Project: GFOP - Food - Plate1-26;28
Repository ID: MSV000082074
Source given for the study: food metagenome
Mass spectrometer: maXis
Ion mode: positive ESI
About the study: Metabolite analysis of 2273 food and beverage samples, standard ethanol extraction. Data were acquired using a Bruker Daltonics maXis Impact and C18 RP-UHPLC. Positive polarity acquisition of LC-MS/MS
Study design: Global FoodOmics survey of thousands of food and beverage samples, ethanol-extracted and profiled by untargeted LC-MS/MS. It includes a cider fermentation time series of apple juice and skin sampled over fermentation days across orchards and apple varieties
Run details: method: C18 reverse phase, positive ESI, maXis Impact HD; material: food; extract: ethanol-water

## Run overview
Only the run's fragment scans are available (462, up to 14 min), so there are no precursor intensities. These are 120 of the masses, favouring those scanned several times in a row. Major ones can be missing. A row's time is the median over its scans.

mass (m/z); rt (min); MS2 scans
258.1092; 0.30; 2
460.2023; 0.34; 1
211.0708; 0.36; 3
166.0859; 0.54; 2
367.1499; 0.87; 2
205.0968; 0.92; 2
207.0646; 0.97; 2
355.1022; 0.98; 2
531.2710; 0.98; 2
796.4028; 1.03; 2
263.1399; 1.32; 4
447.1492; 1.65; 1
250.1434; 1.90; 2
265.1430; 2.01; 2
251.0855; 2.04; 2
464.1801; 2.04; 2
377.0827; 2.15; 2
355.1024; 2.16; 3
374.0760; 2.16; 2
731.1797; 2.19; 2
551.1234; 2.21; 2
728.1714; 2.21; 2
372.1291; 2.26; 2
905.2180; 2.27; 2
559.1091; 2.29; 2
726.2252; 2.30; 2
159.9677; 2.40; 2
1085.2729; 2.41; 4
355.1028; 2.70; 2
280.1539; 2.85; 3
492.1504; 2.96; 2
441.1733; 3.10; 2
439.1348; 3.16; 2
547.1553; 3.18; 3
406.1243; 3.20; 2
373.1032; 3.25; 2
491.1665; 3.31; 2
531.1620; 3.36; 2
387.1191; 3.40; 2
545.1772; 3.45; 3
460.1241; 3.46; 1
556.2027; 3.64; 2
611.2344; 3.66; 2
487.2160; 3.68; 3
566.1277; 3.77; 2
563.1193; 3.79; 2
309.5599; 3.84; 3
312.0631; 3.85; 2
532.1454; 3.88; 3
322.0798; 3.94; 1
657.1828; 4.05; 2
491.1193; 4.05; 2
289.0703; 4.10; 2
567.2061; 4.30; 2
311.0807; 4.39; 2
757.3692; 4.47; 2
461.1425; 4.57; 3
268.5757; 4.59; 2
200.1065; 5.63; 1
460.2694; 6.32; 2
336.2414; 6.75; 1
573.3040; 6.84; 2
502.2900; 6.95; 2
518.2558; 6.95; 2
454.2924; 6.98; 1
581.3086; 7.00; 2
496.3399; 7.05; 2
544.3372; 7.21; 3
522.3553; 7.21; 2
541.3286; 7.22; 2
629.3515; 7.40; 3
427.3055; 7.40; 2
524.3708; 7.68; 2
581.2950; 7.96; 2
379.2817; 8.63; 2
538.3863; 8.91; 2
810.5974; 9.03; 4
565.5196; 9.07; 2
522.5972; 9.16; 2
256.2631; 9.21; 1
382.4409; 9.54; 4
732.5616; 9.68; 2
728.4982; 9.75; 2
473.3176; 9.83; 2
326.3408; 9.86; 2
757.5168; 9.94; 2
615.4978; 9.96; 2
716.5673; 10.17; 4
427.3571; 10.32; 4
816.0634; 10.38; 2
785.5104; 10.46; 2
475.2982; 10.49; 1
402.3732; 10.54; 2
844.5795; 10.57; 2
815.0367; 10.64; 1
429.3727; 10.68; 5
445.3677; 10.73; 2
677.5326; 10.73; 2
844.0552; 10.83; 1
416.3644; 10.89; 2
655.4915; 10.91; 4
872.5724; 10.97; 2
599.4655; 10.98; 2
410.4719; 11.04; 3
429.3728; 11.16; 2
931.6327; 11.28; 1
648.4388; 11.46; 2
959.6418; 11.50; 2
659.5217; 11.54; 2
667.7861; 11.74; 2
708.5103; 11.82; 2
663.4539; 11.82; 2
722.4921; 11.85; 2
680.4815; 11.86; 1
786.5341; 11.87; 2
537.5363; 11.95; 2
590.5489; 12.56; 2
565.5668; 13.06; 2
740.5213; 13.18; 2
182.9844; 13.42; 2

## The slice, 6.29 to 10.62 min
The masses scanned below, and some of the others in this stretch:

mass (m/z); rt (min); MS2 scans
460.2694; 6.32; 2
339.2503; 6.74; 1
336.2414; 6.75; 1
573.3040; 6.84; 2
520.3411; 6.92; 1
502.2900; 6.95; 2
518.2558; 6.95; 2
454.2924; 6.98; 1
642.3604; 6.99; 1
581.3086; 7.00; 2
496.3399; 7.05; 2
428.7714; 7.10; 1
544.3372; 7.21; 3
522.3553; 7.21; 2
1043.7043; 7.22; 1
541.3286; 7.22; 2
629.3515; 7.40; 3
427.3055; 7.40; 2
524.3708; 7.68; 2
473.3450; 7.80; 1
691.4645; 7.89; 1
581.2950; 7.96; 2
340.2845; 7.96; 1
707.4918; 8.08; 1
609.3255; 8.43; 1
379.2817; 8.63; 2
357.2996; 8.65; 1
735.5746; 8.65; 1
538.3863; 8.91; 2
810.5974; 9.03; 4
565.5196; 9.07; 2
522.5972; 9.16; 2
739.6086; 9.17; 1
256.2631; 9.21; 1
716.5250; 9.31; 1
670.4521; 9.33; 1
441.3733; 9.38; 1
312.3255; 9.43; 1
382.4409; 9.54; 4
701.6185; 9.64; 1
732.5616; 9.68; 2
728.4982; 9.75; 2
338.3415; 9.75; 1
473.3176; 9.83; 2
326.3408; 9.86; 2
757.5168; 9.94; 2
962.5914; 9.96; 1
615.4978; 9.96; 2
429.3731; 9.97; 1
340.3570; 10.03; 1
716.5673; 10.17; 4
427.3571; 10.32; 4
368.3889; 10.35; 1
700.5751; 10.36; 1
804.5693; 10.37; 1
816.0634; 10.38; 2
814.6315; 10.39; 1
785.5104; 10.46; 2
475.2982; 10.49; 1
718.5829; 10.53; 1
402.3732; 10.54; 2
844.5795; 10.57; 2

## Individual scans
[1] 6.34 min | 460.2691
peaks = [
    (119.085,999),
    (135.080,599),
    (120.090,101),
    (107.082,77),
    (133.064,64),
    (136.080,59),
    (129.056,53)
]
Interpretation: Tentative composition C26H38NO6+. This scan alone may not settle the call. Estimated probability 0.70.
Peak formulas, by exact mass:
m/z 119.085 C9H11+
m/z 133.064 C9H9O+
m/z 135.080 C9H11O+

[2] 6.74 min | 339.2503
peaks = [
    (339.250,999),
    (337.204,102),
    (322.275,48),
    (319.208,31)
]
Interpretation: Tentative composition C18H36NaO4+.

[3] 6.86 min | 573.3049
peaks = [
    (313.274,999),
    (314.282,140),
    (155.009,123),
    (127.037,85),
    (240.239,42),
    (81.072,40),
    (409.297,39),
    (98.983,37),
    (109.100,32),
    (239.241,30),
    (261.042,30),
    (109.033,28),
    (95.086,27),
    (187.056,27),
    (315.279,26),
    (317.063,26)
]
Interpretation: Likely the lipid LPI 16:0 (C25H49O12P, [M+H]+). Estimated probability 0.88.
Peak formulas, by exact mass:
m/z 155.009 C3H8O5P+
m/z 313.274 C19H37O3+

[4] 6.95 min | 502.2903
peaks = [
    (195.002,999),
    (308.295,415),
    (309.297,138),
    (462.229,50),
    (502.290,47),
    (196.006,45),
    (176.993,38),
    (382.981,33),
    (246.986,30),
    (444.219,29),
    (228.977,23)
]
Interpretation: Tentatively GP-NAE 18:1, CCCCCCCCC=CCCCCCCCC(=O)NCCOP(=O)(O)OCC(O)CO or a related isomer (C23H46NO7P, [M+Na]+). Estimated probability 0.51. Class: Glycerophospholipids.
Peak formulas, by exact mass:
m/z 195.002 C3H9NaO6P+
m/z 308.295 C20H38NO+
m/z 502.290 precursor

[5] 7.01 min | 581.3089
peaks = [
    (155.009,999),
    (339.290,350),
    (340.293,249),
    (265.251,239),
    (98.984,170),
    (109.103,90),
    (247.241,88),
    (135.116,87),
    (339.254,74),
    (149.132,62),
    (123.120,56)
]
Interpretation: A weak lead: LPI 18:1, C27H51O12P, [M+H-H2O]+. Estimated probability 0.53.
Peak formulas, by exact mass:
m/z 98.984 H4O4P+
m/z 135.116 C10H15+
m/z 149.132 C11H17+
m/z 155.009 C3H8O5P+
m/z 247.241 C18H31+
m/z 265.251 C18H33O+
m/z 339.290 C21H39O3+

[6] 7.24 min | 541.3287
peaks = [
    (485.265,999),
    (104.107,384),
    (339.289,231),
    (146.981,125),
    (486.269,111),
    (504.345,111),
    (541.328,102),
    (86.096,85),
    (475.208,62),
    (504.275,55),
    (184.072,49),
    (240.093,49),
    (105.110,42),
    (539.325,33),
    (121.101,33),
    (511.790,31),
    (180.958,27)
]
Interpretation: Tentative composition C29H50O7P+. This ion alone may not settle the call. Estimated probability 0.65.
Peak formulas, by exact mass:
m/z 339.289 C21H39O3+
m/z 485.265 C25H42O7P+ (loss of C4H8)

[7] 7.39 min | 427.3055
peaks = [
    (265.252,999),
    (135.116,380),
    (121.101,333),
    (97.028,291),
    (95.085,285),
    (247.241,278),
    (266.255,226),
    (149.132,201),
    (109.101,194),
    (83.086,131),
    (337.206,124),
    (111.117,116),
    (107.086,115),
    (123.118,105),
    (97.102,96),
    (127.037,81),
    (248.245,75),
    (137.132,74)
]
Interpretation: Tentative composition C24H43O6+. Estimated probability 0.89.
Peak formulas, by exact mass:
m/z 83.086 C6H11+
m/z 95.085 C7H11+
m/z 97.028 C5H5O2+
m/z 97.102 C7H13+
m/z 107.086 C8H11+
m/z 109.101 C8H13+
m/z 111.117 C8H15+
m/z 121.101 C9H13+
m/z 123.118 C9H15+
m/z 135.116 C10H15+
m/z 137.132 C10H17+
m/z 149.132 C11H17+
m/z 247.241 C18H31+
m/z 265.252 C18H33O+

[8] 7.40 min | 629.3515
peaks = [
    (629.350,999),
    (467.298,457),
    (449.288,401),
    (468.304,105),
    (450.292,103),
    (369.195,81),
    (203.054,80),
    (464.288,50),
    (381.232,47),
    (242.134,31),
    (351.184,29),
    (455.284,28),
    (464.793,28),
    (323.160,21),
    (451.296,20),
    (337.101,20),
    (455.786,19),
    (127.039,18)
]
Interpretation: Likely formula C30H54O12 ([M+Na]+, ion C30H54NaO12+). Estimated probability 0.89.
Possible structures for C30H54O12 [M+Na]+ (probability):
CCCCCCCCC=CCCCCCCCC(=O)OCC1OC(CO)(OC2OC(CO)C(O)C(O)C2O)C(O)C1O 8%
CCCCCCCCC=CCCCCCCCC(=O)OC1C(O)C(CO)OC1(CO)OC1OC(CO)C(O)C(O)C1O 7%
CCCCCCCCC=CCCCCCCCC(=O)OCC1OC(OC2OC(CO)C(O)C(O)C2O)C(O)C(O)C1O 6%
CCCCCCCCC=CCCCCCCCC(=O)OCC1(OC2OC(CO)C(O)C(O)C2O)OC(CO)C(O)C1O 3%
other 76%
Peak formulas, by exact mass:
m/z 127.039 C6H7O3+
m/z 203.054 C8H11O6+
m/z 449.288 C24H42NaO6+
m/z 455.284 C21H43O10+
m/z 467.298 C24H44NaO7+
m/z 629.350 precursor

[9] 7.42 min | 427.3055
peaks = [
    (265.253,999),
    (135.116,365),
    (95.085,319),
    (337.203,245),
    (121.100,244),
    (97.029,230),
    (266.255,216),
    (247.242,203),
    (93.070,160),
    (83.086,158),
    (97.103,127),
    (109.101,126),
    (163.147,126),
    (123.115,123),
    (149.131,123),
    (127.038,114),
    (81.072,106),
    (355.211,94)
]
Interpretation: Tentative composition C24H43O6+. Estimated probability 0.89.
Peak formulas, by exact mass:
m/z 83.086 C6H11+
m/z 93.070 C7H9+
m/z 95.085 C7H11+
m/z 97.029 C5H5O2+
m/z 109.101 C8H13+
m/z 127.038 C6H7O3+
m/z 135.116 C10H15+
m/z 247.242 C18H31+
m/z 265.253 C18H33O+
m/z 355.211 C19H31O6+ (loss of C5H12)

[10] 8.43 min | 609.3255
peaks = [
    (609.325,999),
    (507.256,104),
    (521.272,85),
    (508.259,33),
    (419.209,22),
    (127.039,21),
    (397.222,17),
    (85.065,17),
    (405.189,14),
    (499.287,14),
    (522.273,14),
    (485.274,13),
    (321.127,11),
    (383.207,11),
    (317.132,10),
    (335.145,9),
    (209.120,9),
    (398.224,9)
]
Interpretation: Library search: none. No confident formula. Small ions: 127.039 C6H7O3+, 85.065 C5H9O+.

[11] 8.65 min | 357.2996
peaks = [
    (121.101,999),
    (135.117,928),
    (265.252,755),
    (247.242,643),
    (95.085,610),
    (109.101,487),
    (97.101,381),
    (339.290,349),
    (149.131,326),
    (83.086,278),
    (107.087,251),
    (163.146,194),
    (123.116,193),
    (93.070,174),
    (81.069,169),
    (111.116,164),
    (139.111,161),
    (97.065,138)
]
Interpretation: Lipid MG 18:1 (C21H40O4, [M+H]+), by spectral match.
Peak formulas, by exact mass:
m/z 81.069 C6H9+
m/z 83.086 C6H11+
m/z 93.070 C7H9+
m/z 95.085 C7H11+
m/z 97.065 C6H9O+
m/z 97.101 C7H13+
m/z 109.101 C8H13+
m/z 111.116 C8H15+
m/z 121.101 C9H13+
m/z 123.116 C9H15+
m/z 135.117 C10H15+
m/z 139.111 C9H15O+
m/z 247.242 C18H31+
m/z 265.252 C18H33O+ (loss of C3H8O3)
m/z 339.290 C21H39O3+ (loss of H2O)

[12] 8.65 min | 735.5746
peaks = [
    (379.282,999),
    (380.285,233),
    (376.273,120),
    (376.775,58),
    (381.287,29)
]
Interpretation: Appears at about the same time as scan 11, and together they fit one molecule, C21H40O4, as [M+H]+ there and [2M+Na]+ here. That would make the ion C42H80NaO8+.

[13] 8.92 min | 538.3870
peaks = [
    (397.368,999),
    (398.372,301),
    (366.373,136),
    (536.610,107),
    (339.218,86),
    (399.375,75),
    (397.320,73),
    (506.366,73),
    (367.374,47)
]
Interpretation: Lipid: LPE 22:0 (C27H56NO7P, [M+H]+). Branching and the place of the chain on the backbone are not determined.
Peak formulas, by exact mass:
m/z 366.373 C24H48NO+
m/z 397.368 C25H49O3+

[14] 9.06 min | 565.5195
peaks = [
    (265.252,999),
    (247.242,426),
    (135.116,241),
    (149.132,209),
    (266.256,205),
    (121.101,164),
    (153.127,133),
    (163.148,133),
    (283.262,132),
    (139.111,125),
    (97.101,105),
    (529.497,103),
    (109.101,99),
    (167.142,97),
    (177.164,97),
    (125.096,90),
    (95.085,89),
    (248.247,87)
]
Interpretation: Ion formula C36H69O4+; adduct and structure open. Estimated probability 1.00. Class: Fatty Acyls.
Peak formulas, by exact mass:
m/z 95.085 C7H11+
m/z 97.101 C7H13+
m/z 109.101 C8H13+
m/z 121.101 C9H13+
m/z 125.096 C8H13O+
m/z 135.116 C10H15+
m/z 139.111 C9H15O+
m/z 149.132 C11H17+
m/z 153.127 C10H17O+
m/z 163.148 C12H19+
m/z 167.142 C11H19O+
m/z 177.164 C13H21+
m/z 247.242 C18H31+
m/z 265.252 C18H33O+
m/z 283.262 C18H35O2+
m/z 529.497 C36H65O2+ (loss of 2 H2O)

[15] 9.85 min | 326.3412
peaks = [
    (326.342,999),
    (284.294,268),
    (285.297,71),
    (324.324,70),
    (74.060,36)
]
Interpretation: Likely formula C21H43NO ([M+H]+, ion C21H44NO+). Estimated probability 0.89.
Peak formulas, by exact mass:
m/z 74.060 C3H8NO+
m/z 284.294 C18H38NO+ (loss of C3H6)
m/z 326.342 precursor

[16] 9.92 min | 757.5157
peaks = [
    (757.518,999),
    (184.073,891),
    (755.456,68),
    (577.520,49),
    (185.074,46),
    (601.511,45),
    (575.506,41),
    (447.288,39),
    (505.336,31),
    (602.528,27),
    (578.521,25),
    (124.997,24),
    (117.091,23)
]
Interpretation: Tentative composition C41H75NO9P+. What was isolated is the M+1 isotope of that ion. Estimated probability 0.54.

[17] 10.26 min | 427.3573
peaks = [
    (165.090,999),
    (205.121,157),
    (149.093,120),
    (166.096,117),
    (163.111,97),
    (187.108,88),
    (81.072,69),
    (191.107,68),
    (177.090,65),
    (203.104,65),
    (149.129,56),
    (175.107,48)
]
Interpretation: Tentative composition C29H47O2+. This spectrum alone may not be enough to confirm it. Estimated probability 0.78.
Possible structures for C29H46O2 [M+H]+ (probability):
Stigmast-4-ene-3,6-dione, CCC(CCC(C)C1CCC2C3CC(=O)C4=CC(=O)CCC4(C)C3CCC12C)C(C)C 28%
CCC(CCC(C)C1CCC2(C)C1CCC1C2CC(=O)C2=CC(=O)CCC21C)C(C)C 4%
other 68%
Peak formulas, by exact mass:
m/z 163.111 C11H15O+
m/z 165.090 C10H13O2+
m/z 191.107 C12H15O2+
m/z 205.121 C13H17O2+

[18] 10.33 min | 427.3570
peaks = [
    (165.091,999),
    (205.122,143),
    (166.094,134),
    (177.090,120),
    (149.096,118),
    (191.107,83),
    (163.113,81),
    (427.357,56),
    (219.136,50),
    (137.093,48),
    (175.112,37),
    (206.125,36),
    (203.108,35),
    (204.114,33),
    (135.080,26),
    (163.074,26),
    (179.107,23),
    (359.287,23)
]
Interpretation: Ion formula C29H47O2+; adduct and structure open. Estimated probability 0.94. Class: Prenol lipids.
Possible structures for C29H46O2 [M+H]+ (probability):
CC(C)=CCCC(C)=CCCC(C)CCCC1(C)CCc2c(C)c(O)c(C)c(C)c2O1 48%
other 52%
Peak formulas, by exact mass:
m/z 149.096 C10H13O+
m/z 165.091 C10H13O2+
m/z 177.090 C11H13O2+
m/z 191.107 C12H15O2+
m/z 205.122 C13H17O2+
m/z 219.136 C14H19O2+
m/z 427.357 precursor

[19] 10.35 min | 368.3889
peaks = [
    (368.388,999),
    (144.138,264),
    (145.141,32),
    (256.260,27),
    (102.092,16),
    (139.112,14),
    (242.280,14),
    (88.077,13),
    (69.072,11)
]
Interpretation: Tentatively 14-methyl-N-octylpentadecanamide, CCCCCCCCNC(=O)CCCCCCCCCCCCC(C)C or a related isomer (C24H49NO, [M+H]+). Estimated probability 0.51. Class: Fatty Acyls.
Peak formulas, by exact mass:
m/z 102.092 C5H12NO+
m/z 139.112 C9H15O+
m/z 144.138 C8H18NO+
m/z 368.388 precursor

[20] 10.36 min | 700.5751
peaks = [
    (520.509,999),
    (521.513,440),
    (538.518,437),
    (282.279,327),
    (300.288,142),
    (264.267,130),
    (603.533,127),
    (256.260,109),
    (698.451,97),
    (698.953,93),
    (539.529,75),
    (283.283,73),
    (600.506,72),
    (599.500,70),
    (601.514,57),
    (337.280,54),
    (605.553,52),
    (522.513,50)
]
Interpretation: A weak lead: HexCer 34:1;O2, C40H77NO8, [M+H]+. Estimated probability 0.63.
Peak formulas, by exact mass:
m/z 264.267 C18H34N+
m/z 282.279 C18H36NO+
m/z 300.288 C18H38NO2+
m/z 520.509 C34H66NO2+
m/z 538.518 C34H68NO3+
m/z 599.500 C39H67O4+
m/z 603.533 C39H71O4+

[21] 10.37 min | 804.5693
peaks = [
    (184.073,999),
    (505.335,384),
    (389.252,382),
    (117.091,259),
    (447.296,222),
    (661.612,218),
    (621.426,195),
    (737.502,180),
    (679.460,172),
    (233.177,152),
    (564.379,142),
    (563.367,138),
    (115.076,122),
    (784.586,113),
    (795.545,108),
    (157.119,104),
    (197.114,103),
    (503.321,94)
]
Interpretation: Tentative composition C43H83NO10P+. This scan alone may not settle the call. Estimated probability 0.65.
Peak formulas, by exact mass:
m/z 115.076 C6H11O2+
m/z 117.091 C6H13O2+
m/z 184.073 C5H15NO4P+
m/z 233.177 C15H23NO+•
m/z 389.252 C20H37O7+
m/z 563.367 C29H56O8P+

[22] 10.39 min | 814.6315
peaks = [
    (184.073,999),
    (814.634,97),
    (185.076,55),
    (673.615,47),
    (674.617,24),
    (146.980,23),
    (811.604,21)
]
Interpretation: Likely formula C46H88NO8P ([M+H]+, ion C46H89NO8P+). Estimated probability 0.86.
Peak formulas, by exact mass:
m/z 184.073 C5H15NO4P+
m/z 673.615 C44H81O4+
m/z 814.634 precursor

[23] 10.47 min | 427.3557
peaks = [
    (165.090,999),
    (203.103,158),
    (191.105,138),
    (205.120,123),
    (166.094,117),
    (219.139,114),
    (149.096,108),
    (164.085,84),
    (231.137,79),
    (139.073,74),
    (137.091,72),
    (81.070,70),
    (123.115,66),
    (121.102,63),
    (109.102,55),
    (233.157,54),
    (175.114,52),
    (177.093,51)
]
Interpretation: Tentative composition C29H47O2+. This ion alone may not settle the call. Estimated probability 0.57.
Peak formulas, by exact mass:
m/z 81.070 C6H9+
m/z 149.096 C10H13O+
m/z 165.090 C10H13O2+
m/z 191.105 C12H15O2+
m/z 231.137 C15H19O2+

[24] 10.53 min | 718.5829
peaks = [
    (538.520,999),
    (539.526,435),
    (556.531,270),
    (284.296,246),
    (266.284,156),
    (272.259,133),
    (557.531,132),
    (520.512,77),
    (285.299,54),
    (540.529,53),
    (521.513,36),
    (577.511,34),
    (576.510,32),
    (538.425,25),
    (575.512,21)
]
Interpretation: Likely the lipid HexCer 34:0;O3 (C40H79NO9, [M+H]+). Estimated probability 0.76.
Peak formulas, by exact mass:
m/z 266.284 C18H36N+
m/z 272.259 C16H34NO2+
m/z 538.520 C34H68NO3+
m/z 556.531 C34H70NO4+

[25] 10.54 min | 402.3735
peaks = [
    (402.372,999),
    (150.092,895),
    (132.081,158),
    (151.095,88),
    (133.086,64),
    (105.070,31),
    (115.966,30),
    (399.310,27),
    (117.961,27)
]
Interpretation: Likely formula C27H47NO ([M+H]+, ion C27H48NO+). Estimated probability 0.78.
Possible structures for C27H47NO [M+H]+ (probability):
N-octadecyl-3-phenylpropanamide, CCCCCCCCCCCCCCCCCCNC(=O)CCc1ccccc1 18%
CCCCCCCCCCCCCCCCCCNC(=O)c1ccc(CC)cc1 (in silico) 11%
other 71%
Peak formulas, by exact mass:
m/z 132.081 C9H10N+
m/z 150.092 C9H12NO+
m/z 402.372 precursor

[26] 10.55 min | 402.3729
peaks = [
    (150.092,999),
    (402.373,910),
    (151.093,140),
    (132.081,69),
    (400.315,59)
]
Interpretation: Likely formula C27H47NO ([M+H]+, ion C27H48NO+). This scan alone may not settle the call. Estimated probability 0.72.
Possible structures for C27H47NO [M+H]+ (probability):
N-octadecyl-3-phenylpropanamide, CCCCCCCCCCCCCCCCCCNC(=O)CCc1ccccc1 13%
CCCCCCCCCCCCCCCCCCNC(=O)c1ccc(CC)cc1 (in silico) 8%
other 79%
Peak formulas, by exact mass:
m/z 132.081 C9H10N+
m/z 150.092 C9H12NO+
m/z 402.373 precursor

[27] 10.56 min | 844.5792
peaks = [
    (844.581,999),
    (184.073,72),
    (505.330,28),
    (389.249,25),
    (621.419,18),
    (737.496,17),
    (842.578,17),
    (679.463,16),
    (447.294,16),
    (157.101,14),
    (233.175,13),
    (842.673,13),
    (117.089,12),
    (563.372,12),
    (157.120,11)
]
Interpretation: Tentative composition C47H84NNaO8P+. This ion alone may not settle the call. Estimated probability 0.85.
Peak formulas, by exact mass:
m/z 157.101 C12H13+
m/z 233.175 C12H25O4+
m/z 679.463 C37H69NaO7P+
m/z 844.581 precursor

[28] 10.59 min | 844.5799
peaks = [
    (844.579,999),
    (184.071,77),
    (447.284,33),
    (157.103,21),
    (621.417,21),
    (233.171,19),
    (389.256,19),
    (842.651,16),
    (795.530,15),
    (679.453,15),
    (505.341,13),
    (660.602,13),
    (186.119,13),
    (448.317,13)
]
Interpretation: Ion formula C47H84NNaO8P+; adduct and structure open. This ion alone may not settle the call.

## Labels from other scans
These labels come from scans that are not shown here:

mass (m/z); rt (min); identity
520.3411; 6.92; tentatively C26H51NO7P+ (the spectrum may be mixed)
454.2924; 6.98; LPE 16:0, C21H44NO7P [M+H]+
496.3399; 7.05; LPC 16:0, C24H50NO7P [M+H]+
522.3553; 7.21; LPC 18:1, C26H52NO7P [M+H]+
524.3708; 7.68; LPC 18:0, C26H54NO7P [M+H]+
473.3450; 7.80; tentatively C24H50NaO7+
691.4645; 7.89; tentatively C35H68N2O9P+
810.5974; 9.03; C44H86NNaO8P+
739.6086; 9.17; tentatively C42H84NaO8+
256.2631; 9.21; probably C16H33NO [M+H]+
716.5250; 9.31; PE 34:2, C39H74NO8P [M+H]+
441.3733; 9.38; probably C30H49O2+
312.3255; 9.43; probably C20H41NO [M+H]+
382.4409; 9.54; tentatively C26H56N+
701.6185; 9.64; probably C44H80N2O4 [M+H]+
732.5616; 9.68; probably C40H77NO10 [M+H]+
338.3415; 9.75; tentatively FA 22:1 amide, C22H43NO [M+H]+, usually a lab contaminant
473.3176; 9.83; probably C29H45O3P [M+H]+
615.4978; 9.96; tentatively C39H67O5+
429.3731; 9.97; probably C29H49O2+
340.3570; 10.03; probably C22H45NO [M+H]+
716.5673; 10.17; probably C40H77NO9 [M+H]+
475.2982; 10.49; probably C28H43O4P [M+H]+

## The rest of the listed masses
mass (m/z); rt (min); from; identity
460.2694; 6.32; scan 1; tentatively C26H38NO6+
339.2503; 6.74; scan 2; tentatively C18H36NaO4+
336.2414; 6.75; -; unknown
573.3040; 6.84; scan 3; likely LPI 16:0, C25H49O12P [M+H]+
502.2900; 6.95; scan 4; tentatively GP-NAE 18:1 or an isomer, C23H46NO7P [M+Na]+
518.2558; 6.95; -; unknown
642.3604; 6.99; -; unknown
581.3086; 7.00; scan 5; tentatively LPI 18:1, C27H51O12P [M+H-H2O]+
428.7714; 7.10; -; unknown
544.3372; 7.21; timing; probably [M+Na]+ of the molecule that gives 522.3553 (LPC 18:1)
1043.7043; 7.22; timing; probably [2M+H]+ of the molecule that gives 522.3553 (LPC 18:1)
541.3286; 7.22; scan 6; tentatively C29H50O7P+
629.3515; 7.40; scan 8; probably C30H54O12 [M+Na]+
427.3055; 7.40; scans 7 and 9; tentatively C24H43O6+
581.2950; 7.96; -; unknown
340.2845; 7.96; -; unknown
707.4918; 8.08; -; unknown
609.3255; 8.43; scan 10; unknown
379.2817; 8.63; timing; probably [M+Na]+ of the molecule that gives 357.2996 (putatively MG 18:1)
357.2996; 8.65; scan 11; putatively MG 18:1, C21H40O4 [M+H]+
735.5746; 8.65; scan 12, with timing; probably [2M+Na]+ of the molecule that gives 357.2996 (putatively MG 18:1)
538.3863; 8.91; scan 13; LPE 22:0, C27H56NO7P [M+H]+
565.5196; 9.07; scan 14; C36H69O4+
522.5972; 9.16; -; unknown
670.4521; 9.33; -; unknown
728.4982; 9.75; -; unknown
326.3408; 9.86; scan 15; probably C21H43NO [M+H]+
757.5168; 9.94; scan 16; perhaps an isotope peak of C41H75NO9P+
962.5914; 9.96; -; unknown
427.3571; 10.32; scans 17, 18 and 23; tentatively C29H47O2+
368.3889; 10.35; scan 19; tentatively 14-methyl-N-octylpentadecanamide or an isomer, C24H49NO [M+H]+
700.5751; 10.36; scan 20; tentatively HexCer 34:1;O2, C40H77NO8 [M+H]+
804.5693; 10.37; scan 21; tentatively C43H83NO10P+
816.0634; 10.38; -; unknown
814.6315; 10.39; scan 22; probably C46H88NO8P [M+H]+
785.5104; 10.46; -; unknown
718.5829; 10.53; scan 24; likely HexCer 34:0;O3, C40H79NO9 [M+H]+
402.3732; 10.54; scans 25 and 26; probably C27H47NO [M+H]+
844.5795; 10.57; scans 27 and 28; tentatively C47H84NNaO8P+

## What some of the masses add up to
- At 7.21 min, 3 masses probably come from one molecule, LPC 18:1 (C26H52NO7P): 522.3553 [M+H]+, 544.3372 [M+Na]+ and 1043.7043 [2M+H]+.
- At 8.65 min, 3 masses probably come from one molecule, putatively MG 18:1 (C21H40O4): 357.2996 [M+H]+, 379.2817 [M+Na]+ and 735.5746 [2M+Na]+.